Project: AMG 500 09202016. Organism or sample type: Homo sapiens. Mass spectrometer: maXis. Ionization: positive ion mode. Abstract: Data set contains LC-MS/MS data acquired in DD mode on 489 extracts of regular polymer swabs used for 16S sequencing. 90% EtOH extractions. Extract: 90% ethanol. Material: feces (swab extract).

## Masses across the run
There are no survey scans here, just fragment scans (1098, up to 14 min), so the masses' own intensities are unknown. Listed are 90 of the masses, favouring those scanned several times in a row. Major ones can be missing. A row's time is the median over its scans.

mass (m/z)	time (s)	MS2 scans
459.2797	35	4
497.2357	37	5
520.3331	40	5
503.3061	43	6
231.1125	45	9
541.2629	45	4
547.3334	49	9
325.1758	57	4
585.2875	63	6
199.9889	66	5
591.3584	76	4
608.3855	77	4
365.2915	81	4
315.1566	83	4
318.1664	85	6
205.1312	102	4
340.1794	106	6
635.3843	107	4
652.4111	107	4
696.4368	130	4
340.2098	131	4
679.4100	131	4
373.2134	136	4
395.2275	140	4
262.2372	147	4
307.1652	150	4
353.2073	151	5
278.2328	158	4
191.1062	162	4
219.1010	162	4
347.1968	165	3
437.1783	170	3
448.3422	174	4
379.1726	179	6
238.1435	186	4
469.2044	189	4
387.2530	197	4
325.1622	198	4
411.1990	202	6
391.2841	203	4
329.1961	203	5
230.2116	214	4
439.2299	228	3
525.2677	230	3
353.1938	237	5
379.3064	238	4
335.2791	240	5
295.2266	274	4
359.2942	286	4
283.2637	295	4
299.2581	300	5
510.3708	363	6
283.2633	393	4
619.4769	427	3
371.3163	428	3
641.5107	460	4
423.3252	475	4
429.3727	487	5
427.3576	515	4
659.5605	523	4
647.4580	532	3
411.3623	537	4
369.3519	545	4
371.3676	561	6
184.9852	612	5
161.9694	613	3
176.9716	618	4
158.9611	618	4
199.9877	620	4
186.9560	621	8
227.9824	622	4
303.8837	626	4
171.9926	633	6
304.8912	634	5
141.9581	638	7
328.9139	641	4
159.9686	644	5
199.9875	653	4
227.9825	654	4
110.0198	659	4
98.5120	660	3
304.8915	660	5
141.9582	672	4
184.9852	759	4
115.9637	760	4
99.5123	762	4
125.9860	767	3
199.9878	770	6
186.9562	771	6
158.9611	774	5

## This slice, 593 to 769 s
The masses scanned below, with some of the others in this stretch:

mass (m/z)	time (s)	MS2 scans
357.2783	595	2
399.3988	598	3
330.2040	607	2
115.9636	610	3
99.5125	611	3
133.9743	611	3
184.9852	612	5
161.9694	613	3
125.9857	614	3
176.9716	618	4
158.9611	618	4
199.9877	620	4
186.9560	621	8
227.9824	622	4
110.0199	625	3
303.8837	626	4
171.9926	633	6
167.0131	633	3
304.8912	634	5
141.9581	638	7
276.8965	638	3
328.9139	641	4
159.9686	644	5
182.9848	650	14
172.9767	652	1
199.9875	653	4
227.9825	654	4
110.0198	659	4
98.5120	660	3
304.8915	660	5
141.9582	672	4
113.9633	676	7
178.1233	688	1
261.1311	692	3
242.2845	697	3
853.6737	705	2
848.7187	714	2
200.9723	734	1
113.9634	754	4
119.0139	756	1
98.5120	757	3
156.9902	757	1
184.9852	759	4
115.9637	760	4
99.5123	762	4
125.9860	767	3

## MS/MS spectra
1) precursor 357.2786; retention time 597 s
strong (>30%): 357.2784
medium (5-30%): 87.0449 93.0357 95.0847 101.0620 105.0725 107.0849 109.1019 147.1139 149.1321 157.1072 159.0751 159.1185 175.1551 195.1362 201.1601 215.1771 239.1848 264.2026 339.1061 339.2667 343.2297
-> Ion formula probably C24H37O2+.

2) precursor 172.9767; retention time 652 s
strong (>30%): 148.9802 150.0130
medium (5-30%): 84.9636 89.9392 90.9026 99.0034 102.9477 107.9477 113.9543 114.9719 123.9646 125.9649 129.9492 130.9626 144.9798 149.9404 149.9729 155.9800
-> Likely inorganic or metal-containing ion.

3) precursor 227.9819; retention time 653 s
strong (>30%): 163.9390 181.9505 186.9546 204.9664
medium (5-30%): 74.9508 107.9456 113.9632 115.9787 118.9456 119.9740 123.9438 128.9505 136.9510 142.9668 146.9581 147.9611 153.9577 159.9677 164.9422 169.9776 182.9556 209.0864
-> Likely inorganic or metal-containing ion.

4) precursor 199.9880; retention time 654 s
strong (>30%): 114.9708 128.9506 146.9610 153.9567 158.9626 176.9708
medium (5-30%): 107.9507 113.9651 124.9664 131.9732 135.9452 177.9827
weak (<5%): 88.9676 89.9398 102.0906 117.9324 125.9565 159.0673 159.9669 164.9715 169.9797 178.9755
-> Likely inorganic or metal-containing ion.

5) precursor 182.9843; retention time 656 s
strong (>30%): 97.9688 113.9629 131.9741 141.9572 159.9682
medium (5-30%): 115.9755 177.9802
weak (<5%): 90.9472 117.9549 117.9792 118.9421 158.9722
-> Likely inorganic or metal-containing ion.

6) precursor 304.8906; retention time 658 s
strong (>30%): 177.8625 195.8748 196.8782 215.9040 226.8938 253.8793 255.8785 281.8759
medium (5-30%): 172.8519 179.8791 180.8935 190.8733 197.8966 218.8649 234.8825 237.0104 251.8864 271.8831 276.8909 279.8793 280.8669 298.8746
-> Likely inorganic or metal-containing ion.

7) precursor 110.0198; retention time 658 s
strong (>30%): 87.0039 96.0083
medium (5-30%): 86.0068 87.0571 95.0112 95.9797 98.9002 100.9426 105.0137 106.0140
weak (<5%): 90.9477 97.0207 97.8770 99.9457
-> Likely inorganic or metal-containing ion. This scan alone may not settle the call.

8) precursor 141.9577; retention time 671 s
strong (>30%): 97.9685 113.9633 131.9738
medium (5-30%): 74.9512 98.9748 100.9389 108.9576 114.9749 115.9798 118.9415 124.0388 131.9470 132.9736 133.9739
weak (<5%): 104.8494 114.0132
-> Likely inorganic or metal-containing ion.

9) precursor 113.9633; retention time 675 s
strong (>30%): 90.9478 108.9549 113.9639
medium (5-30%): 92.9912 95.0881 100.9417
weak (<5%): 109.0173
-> Likely inorganic or metal-containing ion.

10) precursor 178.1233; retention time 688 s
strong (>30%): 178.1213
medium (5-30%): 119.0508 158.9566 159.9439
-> The ion is C11H16NO+. This scan alone may not settle the call.

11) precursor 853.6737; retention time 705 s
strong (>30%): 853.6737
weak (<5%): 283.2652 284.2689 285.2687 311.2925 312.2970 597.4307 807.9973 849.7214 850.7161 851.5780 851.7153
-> Ion formula probably C48H94NaO10+. This ion alone may not settle the call.

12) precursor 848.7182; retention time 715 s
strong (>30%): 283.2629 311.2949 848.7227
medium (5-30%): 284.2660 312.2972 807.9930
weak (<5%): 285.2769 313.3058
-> [M+NH4]+ of C48H94O10; a weak lead is CCCCCCCCCCCCCCCCCC(=O)OCCOCCOCCOCCOCCOCCOCCOC(=O)CCCCCCCCCCCCCCC or something close to it.
Peak assignments: 283.2629 C18H35O2+; 311.2949 C20H39O2+; 848.7227 precursor
Possible structures for C48H94O10 [M+NH4]+ (probability): CCCCCCCCCCCCCCCCCC(=O)OCCOCCOCCOCCOCCOCCOCCOC(=O)CCCCCCCCCCCCCCC (0.44); other (0.56)

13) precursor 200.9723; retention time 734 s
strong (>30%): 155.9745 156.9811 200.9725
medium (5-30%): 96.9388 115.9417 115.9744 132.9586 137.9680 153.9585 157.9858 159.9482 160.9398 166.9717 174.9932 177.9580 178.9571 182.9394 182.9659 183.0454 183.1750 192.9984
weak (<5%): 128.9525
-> Likely inorganic or metal-containing ion.

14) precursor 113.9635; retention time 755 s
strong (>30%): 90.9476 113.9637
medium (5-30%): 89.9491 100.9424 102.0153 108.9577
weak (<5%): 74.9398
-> Likely inorganic or metal-containing ion.

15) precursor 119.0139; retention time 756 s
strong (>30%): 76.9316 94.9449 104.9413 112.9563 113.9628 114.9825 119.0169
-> Likely inorganic or metal-containing ion. This scan alone may not settle the call.

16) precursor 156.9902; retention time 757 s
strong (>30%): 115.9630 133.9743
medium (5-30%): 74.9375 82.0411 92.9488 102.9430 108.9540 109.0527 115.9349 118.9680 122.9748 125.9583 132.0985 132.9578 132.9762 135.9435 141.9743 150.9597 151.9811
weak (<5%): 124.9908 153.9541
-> Likely inorganic or metal-containing ion.

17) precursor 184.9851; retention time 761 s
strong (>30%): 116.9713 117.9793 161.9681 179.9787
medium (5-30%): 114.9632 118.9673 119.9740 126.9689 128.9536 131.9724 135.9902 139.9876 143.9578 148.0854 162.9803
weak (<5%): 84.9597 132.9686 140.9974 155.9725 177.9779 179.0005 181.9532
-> Likely inorganic or metal-containing ion.

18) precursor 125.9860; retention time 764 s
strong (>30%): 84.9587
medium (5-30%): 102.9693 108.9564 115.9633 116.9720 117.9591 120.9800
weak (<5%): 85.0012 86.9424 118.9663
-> Likely inorganic or metal-containing ion.

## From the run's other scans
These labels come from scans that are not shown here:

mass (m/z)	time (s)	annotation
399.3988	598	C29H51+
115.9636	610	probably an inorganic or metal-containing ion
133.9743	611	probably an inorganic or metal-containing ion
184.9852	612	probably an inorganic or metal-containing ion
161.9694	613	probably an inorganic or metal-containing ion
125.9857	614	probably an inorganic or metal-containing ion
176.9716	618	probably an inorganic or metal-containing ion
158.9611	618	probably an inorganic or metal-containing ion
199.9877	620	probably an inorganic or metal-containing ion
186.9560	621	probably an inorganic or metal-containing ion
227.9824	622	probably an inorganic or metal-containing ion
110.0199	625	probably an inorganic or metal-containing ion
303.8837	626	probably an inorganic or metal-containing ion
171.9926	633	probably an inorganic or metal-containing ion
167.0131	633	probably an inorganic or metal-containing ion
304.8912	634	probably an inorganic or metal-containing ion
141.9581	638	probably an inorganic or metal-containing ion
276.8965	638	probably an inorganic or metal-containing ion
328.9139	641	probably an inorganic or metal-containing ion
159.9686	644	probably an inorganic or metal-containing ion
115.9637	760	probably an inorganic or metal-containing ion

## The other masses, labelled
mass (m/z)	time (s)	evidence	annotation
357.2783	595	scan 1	tentatively C24H37O2+
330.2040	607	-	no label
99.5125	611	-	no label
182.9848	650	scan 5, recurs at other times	probably an inorganic or metal-containing ion (perhaps background, or a peak's tail)
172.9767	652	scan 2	probably an inorganic or metal-containing ion
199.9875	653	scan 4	probably an inorganic or metal-containing ion
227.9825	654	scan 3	probably an inorganic or metal-containing ion
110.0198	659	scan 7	probably an inorganic or metal-containing ion
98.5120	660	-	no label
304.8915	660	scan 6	probably an inorganic or metal-containing ion
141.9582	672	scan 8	probably an inorganic or metal-containing ion
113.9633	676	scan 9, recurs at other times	probably an inorganic or metal-containing ion (perhaps background, or a peak's tail)
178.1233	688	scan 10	probably C11H16NO+
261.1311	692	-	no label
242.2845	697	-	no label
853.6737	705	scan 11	tentatively C48H94NaO10+
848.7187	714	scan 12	tentatively CCCCCCCCCCCCCCCCCC(=O)OCCOCCOCCOCCOCCOCCOCCOC(=O)CCCCCCCCCCCCCCC or an isomer, C48H94O10 [M+NH4]+, usually a lab contaminant
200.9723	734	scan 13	probably an inorganic or metal-containing ion
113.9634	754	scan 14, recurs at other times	probably an inorganic or metal-containing ion (perhaps background, or a peak's tail)
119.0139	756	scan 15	probably an inorganic or metal-containing ion
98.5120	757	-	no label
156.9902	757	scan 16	probably an inorganic or metal-containing ion
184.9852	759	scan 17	probably an inorganic or metal-containing ion
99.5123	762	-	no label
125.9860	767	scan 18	probably an inorganic or metal-containing ion